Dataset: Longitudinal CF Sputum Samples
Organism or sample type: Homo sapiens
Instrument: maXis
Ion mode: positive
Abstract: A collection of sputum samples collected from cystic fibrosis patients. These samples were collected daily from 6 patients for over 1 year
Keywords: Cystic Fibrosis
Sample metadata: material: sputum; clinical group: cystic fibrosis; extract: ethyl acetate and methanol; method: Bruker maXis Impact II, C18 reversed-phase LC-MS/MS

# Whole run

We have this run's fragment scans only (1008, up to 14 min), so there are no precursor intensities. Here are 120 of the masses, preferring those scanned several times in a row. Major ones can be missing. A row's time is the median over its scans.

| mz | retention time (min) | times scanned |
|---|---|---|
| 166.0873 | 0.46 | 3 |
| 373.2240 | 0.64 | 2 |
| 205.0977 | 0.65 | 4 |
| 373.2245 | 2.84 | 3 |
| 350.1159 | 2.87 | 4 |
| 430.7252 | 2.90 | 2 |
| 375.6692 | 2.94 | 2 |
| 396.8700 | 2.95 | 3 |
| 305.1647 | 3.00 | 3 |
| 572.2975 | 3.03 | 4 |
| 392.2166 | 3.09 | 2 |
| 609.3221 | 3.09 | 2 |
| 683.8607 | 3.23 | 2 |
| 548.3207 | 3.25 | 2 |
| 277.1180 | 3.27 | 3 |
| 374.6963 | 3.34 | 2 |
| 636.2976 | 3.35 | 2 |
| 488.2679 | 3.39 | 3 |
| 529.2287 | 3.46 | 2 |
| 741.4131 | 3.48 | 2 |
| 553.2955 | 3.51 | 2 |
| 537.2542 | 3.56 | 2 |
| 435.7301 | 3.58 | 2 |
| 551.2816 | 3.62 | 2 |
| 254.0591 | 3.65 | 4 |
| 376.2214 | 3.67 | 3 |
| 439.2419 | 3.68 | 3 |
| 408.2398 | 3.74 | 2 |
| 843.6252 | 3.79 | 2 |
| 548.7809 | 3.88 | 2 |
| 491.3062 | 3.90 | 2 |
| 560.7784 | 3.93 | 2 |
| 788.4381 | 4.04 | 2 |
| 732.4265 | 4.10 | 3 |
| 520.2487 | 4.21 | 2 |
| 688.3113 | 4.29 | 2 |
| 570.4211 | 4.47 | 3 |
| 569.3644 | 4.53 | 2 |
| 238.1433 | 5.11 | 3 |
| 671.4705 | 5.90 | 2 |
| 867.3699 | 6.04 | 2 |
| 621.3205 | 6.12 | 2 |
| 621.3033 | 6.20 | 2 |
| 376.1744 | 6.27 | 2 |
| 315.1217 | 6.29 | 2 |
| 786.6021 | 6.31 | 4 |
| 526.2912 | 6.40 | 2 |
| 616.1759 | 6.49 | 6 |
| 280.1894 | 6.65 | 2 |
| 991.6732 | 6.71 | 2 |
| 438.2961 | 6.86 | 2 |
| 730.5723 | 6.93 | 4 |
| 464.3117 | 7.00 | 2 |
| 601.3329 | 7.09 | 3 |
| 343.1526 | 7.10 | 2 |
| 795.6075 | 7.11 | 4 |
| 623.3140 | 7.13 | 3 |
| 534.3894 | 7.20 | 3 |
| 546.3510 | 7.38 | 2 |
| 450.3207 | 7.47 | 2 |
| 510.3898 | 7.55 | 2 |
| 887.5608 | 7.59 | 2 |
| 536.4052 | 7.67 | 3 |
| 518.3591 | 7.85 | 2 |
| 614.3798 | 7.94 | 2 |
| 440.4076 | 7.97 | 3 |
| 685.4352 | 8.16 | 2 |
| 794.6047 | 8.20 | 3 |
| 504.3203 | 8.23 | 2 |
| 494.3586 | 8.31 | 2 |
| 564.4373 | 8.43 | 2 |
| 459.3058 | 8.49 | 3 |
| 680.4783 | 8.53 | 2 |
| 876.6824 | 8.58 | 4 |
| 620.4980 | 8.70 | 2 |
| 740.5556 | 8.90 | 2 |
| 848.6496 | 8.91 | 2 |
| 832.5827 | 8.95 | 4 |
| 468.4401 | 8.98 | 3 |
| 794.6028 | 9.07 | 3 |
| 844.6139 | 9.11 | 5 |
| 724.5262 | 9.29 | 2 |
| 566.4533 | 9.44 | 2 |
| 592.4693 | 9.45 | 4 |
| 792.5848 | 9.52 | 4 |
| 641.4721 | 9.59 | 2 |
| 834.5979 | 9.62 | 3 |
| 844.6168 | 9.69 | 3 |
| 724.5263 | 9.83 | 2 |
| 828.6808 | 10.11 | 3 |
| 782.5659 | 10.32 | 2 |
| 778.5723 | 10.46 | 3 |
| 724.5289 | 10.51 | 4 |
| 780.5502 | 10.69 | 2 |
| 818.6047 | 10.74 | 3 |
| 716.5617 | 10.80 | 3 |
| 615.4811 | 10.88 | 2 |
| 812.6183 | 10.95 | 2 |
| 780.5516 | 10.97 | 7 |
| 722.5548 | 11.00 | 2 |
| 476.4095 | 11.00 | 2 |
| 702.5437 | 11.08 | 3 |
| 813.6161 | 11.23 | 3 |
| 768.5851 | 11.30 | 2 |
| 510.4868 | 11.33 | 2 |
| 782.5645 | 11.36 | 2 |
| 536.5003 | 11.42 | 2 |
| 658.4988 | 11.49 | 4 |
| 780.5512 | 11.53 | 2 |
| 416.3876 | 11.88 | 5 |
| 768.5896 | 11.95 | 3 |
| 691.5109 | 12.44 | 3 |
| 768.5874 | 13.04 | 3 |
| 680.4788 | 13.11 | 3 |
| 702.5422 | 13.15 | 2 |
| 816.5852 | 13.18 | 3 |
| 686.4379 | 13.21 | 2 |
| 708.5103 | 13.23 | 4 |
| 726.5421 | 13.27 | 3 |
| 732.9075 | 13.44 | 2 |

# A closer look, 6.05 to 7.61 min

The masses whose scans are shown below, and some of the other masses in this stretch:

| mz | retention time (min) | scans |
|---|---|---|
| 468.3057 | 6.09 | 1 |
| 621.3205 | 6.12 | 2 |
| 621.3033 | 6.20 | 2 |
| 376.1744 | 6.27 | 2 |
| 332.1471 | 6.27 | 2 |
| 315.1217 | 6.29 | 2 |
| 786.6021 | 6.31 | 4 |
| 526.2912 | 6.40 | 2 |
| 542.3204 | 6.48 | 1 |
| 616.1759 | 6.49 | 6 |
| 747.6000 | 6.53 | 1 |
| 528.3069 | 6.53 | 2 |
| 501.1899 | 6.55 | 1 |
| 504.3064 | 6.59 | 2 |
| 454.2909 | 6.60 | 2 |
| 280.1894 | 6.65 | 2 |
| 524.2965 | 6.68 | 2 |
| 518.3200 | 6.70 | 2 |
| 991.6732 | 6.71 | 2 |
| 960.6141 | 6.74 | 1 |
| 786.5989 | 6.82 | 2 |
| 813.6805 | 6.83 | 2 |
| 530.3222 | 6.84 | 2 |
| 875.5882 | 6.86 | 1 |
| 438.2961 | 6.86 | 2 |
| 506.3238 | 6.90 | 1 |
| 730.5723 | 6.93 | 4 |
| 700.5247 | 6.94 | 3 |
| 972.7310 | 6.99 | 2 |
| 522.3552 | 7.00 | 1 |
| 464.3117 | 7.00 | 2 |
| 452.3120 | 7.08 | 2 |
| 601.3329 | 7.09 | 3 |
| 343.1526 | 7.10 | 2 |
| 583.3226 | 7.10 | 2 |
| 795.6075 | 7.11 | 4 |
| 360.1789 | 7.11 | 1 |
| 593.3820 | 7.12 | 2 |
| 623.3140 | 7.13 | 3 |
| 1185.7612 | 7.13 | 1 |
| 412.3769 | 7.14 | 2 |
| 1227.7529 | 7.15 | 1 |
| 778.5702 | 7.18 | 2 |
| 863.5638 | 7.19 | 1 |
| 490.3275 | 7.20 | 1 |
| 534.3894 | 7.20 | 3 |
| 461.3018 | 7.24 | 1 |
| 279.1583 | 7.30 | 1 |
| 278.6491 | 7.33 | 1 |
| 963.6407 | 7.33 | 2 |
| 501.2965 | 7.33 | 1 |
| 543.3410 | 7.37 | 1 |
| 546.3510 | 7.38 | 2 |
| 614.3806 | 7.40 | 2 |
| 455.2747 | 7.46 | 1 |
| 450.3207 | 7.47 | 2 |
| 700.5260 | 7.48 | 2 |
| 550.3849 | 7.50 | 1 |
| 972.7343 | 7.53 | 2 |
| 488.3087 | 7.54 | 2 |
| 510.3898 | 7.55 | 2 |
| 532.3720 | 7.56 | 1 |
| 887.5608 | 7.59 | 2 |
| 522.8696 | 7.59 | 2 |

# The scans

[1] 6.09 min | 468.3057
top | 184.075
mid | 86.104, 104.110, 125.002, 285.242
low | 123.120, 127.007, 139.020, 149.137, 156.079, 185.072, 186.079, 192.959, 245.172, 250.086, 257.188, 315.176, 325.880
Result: The ion is C22H47NO7P+.
Assigned peaks:
245.172 C13H25O4+
257.188 C18H25O+
285.242 C17H33O3+

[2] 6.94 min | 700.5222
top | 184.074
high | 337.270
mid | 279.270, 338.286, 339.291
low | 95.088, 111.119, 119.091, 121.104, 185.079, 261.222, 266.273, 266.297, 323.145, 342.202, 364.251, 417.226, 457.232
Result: The ion is C39H75NO7P+. Class: Glycerophospholipids. This scan alone may not settle the call.
Assigned peaks:
261.222 C18H29O+
279.270 C19H35O+
337.270 C21H37O3+
338.286 C24H36N+

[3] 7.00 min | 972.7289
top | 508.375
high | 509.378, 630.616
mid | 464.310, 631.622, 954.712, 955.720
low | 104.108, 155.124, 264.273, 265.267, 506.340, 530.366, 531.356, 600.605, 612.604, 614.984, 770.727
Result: Lipid Hex2Cer 42:2;O2 (C54H101NO13, [M+H]+); chains and positions are not fixed.
Assigned peaks:
104.108 C5H14NO+
464.310 C30H42NO3+
506.340 C36H44NO+
508.375 C33H50NO3+
600.605 C41H78NO+
612.604 C42H78NO+
630.616 C42H80NO2+
954.712 C54H100NO12+ (loss of H2O)

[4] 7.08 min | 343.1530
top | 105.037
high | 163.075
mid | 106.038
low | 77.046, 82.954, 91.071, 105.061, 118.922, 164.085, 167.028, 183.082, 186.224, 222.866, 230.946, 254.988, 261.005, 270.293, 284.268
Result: Tentatively Di(propylene glycol) dibenzoate, CC(COCC(C)OC(=O)c1ccccc1)OC(=O)c1ccccc1 (C20H22O5, [M+H]+). Much of the strong signal is not assigned to this ion.

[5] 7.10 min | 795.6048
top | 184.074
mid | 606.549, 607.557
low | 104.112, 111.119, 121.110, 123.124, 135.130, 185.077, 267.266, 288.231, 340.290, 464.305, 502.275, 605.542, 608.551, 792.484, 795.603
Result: Best ion formula, uncertain: C45H84N2O7P+. This ion alone may not settle the call.

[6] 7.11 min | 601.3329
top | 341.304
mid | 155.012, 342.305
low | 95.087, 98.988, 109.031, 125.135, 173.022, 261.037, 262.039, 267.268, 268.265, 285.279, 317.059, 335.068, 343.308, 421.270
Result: Probably LPI 18:0, C27H53O12P, as [M+H]+.
Assigned peaks:
341.304 C21H41O3+

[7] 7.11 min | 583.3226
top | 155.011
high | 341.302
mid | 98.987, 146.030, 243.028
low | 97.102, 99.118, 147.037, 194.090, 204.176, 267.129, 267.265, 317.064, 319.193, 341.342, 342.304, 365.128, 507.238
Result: Best ion formula, uncertain: C27H52O11P+. This scan alone may not settle the call.
Assigned peaks:
97.102 C7H13+
99.118 C7H15+
267.265 C18H35O+
341.302 C21H41O3+
341.342 C22H45O2+

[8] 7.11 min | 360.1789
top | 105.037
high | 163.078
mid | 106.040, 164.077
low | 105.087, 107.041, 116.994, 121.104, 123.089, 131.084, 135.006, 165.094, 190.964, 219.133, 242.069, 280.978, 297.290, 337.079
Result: Comes out with scan 4, and together they fit one molecule, C20H22O5, as [M+H]+ there and [M+NH4]+ here. That would make the ion C20H26NO5+.

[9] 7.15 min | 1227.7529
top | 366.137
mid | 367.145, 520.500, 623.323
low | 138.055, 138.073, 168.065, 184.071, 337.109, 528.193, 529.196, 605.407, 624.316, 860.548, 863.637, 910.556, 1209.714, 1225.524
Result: Best ion formula, uncertain: C60H111N2O23+.
Possible structures for C60H110N2O23 [M+H]+ (probability):
GA1 d18:1/16:0, CCCCCCCCCCCCCC=CC(O)C(COC1OC(CO)C(OC2OC(CO)C(OC3OC(CO)C(O)C(OC4OC(CO)C(O)C(O)C4O)C3NC(C)=O)C(O)C2O)C(O)C1O)NC(=O)CCCCCCCCCCCCCCC: 12%
GA1 d20:0/14:1, CCCCC=CCCCCCCCC(=O)NC(COC1OC(CO)C(OC2OC(CO)C(OC3OC(CO)C(O)C(OC4OC(CO)C(O)C(O)C4O)C3NC(C)=O)C(O)C2O)C(O)C1O)C(O)CCCCCCCCCCCCCCCCC: 6%
GA1 d18:0/32:6, CCCCCCCCCC=CCCCCC(=O)NC(COC1OC(CO)C(OC2OC(CO)C(OC3OC(CO)C(O)C(OC4OC(CO)C(O)C(O)C4O)C3NC(C)=O)C(O)C2O)C(O)C1O)C(O)CCCCCCCCCCCCCCC: 5%
GA1 d18:0/28:5, CCCCCCC=CCCCCCCCC(=O)NC(COC1OC(CO)C(OC2OC(CO)C(OC3OC(CO)C(O)C(OC4OC(CO)C(O)C(O)C4O)C3NC(C)=O)C(O)C2O)C(O)C1O)C(O)CCCCCCCCCCCCCCC: 5%
Gb4Cer d18:1/16:0, CCCCCCCCCCCCCC=CC(O)C(COC1OC(CO)C(OC2OC(CO)C(OC3OC(CO)C(O)C(OC4OC(CO)C(O)C(O)C4NC(C)=O)C3O)C(O)C2O)C(O)C1O)NC(=O)CCCCCCCCCCCCCCC: 5%
something else: 67%
Assigned peaks:
138.055 C7H8NO2+
168.065 C8H10NO3+
366.137 C14H24NO10+
910.556 C41H84NO20+

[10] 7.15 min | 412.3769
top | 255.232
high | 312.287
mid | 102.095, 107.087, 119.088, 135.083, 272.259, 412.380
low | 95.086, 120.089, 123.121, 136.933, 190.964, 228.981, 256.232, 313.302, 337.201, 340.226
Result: Best ion formula, uncertain: C25H50NO3+.
Assigned peaks:
95.086 C7H11+
107.087 C8H11+
255.232 C16H31O2+
272.259 C16H34NO2+
312.287 C19H38NO2+
412.380 C25H50NO3+ precursor

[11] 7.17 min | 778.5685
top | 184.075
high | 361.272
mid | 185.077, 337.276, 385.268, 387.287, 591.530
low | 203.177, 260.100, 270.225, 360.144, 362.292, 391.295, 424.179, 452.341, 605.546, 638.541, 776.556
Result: Best ion formula, uncertain: C45H81NO7P+.
Assigned peaks:
203.177 C15H23+
361.272 C23H37O3+
387.287 C25H39O3+

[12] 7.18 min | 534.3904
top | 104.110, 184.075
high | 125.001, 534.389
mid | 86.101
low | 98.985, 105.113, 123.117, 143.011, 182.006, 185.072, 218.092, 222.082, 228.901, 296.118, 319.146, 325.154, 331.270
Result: The ion is C28H57NO6P+.

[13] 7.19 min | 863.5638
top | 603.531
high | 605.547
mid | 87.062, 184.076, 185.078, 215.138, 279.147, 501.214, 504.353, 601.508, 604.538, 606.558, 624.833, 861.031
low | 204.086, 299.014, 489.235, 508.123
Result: Probably PI 36:2, C45H83O13P, as [M+H]+.
Assigned peaks:
501.214 C20H38O12P+

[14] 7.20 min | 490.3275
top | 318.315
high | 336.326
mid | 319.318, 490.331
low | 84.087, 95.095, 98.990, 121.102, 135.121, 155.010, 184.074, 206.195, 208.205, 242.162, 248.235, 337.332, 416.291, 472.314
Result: Likely formula C25H48NO6P ([M+H]+, ion C25H49NO6P+).
Possible structures for C25H48NO6P [M+H]+ (probability):
CCC=CCC=CCC=CCCCCCCCCCCNCCOP(=O)(O)OCC(O)CO (in silico): 6%
CCCCCCCCC=CCCCCCCCCC#COCC(O)COP(=O)(O)OCCN: 4%
something else: 90%
Assigned peaks:
121.102 C9H13+
155.010 C3H8O5P+
248.235 C17H30N+
318.315 C22H40N+
336.326 C22H42NO+
416.291 C22H43NO4P+ (loss of C3H6O2)
472.314 C25H47NO5P+ (loss of H2O)
490.331 C25H49NO6P+ precursor

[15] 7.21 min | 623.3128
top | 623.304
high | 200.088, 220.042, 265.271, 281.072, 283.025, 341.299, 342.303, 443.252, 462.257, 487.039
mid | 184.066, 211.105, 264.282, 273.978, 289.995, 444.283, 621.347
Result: Appears at about the same time as scan 6, and together they fit one molecule, C27H53O12P, as [M+H]+ there and [M+Na]+ here. Tentatively the lipid LPI 18:0 (C27H53O12P, [M+Na]+). This scan alone may not settle the call.
Assigned peaks:
443.252 C21H41NaO6P+

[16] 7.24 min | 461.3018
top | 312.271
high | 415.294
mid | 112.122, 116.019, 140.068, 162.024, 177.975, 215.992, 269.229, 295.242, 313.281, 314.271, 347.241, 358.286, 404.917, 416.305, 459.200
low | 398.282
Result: Best ion formula, uncertain: C24H46O6P+. This ion alone may not settle the call. Much of the strong signal is not assigned to this ion.

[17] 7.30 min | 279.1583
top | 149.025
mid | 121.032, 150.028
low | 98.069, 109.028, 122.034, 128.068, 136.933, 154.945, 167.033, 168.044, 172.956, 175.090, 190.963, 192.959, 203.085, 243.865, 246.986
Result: Likely formula C16H22O4 ([M+H]+, ion C16H23O4+).
Possible structures for C16H22O4 [M+H]+ (probability):
Octyl hydrogen phthalate, CCCCCCCCOC(=O)c1ccccc1C(=O)O: 19%
Diisobutyl phthalate, CC(C)COC(=O)c1ccccc1C(=O)OCC(C)C: 6%
Dibutyl phthalate, CCCCOC(=O)c1ccccc1C(=O)OCCCC: 5%
something else: 70%
Assigned peaks:
149.025 C8H5O3+

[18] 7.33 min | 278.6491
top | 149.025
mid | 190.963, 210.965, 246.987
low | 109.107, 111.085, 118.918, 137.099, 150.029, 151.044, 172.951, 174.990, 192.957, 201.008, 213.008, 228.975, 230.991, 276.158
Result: Likely inorganic or metal-containing ion.

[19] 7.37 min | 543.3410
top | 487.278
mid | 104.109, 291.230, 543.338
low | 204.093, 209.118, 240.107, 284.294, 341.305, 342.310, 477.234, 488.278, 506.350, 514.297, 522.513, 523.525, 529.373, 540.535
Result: Tentatively the lipid LPS 18:0 (C24H48NO9P, [M+NH4]+). This ion alone may not settle the call.
Assigned peaks:
487.278 C20H44N2O9P+ (loss of C4H8)
543.338 C24H52N2O9P+ precursor

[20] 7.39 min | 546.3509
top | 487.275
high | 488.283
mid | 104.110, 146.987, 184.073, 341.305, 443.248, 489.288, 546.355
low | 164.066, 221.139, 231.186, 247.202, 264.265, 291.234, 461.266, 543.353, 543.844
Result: Tentatively the lipid LPC 18:0 (C26H54NO7P, [M+Na]+).
Assigned peaks:
291.234 C19H31O2+
341.305 C21H41O3+
443.248 C21H41NaO6P+
461.266 C21H43NaO7P+ (loss of C5H11N)
487.275 C23H45NaO7P+ (loss of C3H9N)
546.355 C26H54NNaO7P+ precursor

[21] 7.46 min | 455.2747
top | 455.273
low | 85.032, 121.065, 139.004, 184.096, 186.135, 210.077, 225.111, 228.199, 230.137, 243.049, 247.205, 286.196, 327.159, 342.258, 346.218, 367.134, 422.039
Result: The ion is C26H40NaO5+. This ion alone may not settle the call.

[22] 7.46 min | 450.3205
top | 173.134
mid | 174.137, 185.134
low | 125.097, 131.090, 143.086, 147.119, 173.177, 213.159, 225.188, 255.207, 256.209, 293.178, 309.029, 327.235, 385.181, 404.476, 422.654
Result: Best ion formula, uncertain: C26H44NO5+. This scan alone may not settle the call.
Assigned peaks:
173.134 C13H17+
255.207 C19H27+

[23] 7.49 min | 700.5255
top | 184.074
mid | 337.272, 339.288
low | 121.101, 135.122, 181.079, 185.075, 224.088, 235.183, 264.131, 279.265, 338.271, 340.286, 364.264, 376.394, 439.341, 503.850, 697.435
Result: Best ion formula, uncertain: C39H75NO7P+.
Assigned peaks:
337.272 C21H37O3+
338.271 C20H36NO3+
339.288 C21H39O3+
340.286 C20H38NO3+

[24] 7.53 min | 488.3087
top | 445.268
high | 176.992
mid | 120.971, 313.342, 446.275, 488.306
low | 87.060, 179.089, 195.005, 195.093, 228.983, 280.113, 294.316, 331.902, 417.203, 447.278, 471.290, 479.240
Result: Tentatively the lipid LPE O-18:1 (C23H48NO6P, [M+Na]+).
Assigned peaks:
176.992 C3H7NaO5P+
294.316 C20H40N+
445.268 C21H43NaO6P+ (loss of C2H5N)
447.278 C21H45NaO6P+ (loss of C2H3N)
488.306 C23H48NNaO6P+ precursor

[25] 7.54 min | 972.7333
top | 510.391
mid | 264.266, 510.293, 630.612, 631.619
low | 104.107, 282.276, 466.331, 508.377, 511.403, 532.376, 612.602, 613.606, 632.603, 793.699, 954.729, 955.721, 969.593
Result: Probably Hex2Cer 42:2;O2, C54H101NO13, as [M+H]+.
Assigned peaks:
264.266 C18H34N+
510.293 C23H44NO11+
510.391 C33H52NO3+
511.403 C30H55O6+
630.612 C42H80NO2+
954.729 C54H100NO12+ (loss of H2O)

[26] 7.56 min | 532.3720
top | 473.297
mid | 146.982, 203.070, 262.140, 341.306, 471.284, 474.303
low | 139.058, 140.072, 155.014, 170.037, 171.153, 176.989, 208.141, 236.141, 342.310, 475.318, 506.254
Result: Tentatively the lipid LPC O-18:0 (C26H56NO6P, [M+Na]+). This scan alone may not settle the call.
Assigned peaks:
341.306 C21H41O3+
473.297 C23H47NaO6P+ (loss of C3H9N)
475.318 C23H49NaO6P+ (loss of C3H7N)

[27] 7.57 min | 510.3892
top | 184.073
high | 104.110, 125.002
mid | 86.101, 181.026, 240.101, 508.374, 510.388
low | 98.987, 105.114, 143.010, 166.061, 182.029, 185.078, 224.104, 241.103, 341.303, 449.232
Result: Elutes with scan 26, and together they fit one molecule, C26H56NO6P, as [M+Na]+ there and [M+H]+ here. So this ion is probably C26H57NO6P+.
Assigned peaks:
341.303 C21H41O3+
510.388 C26H57NO6P+ precursor

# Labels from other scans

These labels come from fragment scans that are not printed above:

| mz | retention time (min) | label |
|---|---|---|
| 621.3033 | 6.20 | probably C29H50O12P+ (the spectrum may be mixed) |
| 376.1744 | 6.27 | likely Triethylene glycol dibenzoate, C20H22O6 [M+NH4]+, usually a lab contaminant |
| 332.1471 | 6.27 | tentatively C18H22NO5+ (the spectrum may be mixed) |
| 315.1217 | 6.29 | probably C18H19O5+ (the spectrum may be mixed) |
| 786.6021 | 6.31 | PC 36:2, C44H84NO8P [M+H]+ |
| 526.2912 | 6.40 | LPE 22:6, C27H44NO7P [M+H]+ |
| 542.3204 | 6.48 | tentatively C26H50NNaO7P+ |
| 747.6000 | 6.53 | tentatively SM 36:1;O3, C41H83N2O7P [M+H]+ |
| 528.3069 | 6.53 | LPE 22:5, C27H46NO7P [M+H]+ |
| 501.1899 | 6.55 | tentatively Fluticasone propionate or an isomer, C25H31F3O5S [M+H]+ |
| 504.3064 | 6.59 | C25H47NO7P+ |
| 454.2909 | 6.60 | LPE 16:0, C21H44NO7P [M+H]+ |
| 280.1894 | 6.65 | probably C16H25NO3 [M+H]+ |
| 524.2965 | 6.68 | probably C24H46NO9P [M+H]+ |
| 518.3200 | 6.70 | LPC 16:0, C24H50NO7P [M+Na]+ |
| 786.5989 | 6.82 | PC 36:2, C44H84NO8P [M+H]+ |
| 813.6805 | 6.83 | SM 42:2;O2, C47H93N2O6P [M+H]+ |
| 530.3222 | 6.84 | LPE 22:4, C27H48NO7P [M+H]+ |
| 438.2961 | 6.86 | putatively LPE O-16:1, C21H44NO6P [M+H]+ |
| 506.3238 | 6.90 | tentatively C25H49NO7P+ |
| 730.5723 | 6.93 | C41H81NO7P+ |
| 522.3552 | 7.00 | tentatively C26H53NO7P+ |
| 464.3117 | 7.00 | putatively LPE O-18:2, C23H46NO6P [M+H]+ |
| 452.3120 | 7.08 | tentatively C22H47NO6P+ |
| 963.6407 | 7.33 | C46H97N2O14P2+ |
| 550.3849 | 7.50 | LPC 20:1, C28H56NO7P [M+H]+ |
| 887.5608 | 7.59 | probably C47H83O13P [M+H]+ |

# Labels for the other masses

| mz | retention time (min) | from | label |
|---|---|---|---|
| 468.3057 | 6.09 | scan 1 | C22H47NO7P+ |
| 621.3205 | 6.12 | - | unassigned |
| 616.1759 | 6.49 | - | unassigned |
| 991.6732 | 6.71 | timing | probably [2M+H]+ of the molecule that gives 518.3200 (LPC 16:0) |
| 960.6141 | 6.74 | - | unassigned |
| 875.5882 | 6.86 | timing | probably [2M+H]+ of the molecule that gives 438.2961 (putatively LPE O-16:1) |
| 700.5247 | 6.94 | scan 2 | probably C39H75NO7P+ |
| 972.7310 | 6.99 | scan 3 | Hex2Cer 42:2;O2, C54H101NO13 [M+H]+ |
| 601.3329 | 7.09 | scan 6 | likely LPI 18:0, C27H53O12P [M+H]+ |
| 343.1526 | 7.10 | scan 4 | tentatively Di(propylene glycol) dibenzoate, C20H22O5 [M+H]+ (the spectrum may be mixed), usually a lab contaminant |
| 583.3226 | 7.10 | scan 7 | tentatively C27H52O11P+ |
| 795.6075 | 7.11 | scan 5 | tentatively C45H84N2O7P+ |
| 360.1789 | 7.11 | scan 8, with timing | probably [M+NH4]+ of the molecule that gives 343.1526 (tentatively Di(propylene glycol) dibenzoate), usually a lab contaminant |
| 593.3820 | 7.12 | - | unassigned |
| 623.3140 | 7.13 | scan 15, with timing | probably [M+Na]+ of the molecule that gives 601.3329 (likely LPI 18:0) |
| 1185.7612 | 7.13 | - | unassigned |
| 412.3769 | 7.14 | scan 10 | tentatively C25H50NO3+ |
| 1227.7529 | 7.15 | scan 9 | tentatively C60H111N2O23+ |
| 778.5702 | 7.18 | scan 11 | tentatively C45H81NO7P+ |
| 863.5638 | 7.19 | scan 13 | likely PI 36:2, C45H83O13P [M+H]+ |
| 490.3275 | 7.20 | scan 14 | probably C25H48NO6P [M+H]+ |
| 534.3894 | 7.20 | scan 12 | probably C28H57NO6P+ |
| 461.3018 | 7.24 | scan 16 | tentatively C24H46O6P+ (the spectrum may be mixed) |
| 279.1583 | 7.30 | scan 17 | probably C16H22O4 [M+H]+ |
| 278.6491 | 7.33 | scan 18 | probably an inorganic or metal-containing ion |
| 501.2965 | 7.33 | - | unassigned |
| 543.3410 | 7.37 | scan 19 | tentatively LPS 18:0, C24H48NO9P [M+NH4]+ |
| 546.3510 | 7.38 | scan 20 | tentatively LPC 18:0, C26H54NO7P [M+Na]+ |
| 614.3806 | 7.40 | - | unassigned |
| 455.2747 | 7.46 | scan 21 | probably C26H40NaO5+ |
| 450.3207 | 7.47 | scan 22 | tentatively C26H44NO5+ |
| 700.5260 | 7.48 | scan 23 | tentatively C39H75NO7P+ |
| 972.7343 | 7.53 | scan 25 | likely Hex2Cer 42:2;O2, C54H101NO13 [M+H]+ |
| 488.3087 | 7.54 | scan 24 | tentatively LPE O-18:1, C23H48NO6P [M+Na]+ |
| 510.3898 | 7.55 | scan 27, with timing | probably [M+H]+ of the molecule that gives 532.3720 (tentatively LPC O-18:0) |
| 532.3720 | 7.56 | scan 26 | tentatively LPC O-18:0, C26H56NO6P [M+Na]+ |
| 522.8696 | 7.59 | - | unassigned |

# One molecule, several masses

- At 6.70 min, 2 masses probably come from one molecule, LPC 16:0 (C24H50NO7P): 518.3200 [M+Na]+ and 991.6732 [2M+H]+.
- At 6.86 min, 2 masses probably come from one molecule, putatively LPE O-16:1 (C21H44NO6P): 438.2961 [M+H]+ and 875.5882 [2M+H]+.
- At 7.09 min, 2 masses probably come from one molecule, likely LPI 18:0 (C27H53O12P): 601.3329 [M+H]+ and 623.3140 [M+Na]+.
- At 7.10 min, 2 masses probably come from one molecule, tentatively Di(propylene glycol) dibenzoate (C20H22O5), usually a lab contaminant: 343.1526 [M+H]+ and 360.1789 [M+NH4]+.
- At 7.56 min, 2 masses probably come from one molecule, tentatively LPC O-18:0 (C26H56NO6P): 532.3720 [M+Na]+ and 510.3898 [M+H]+.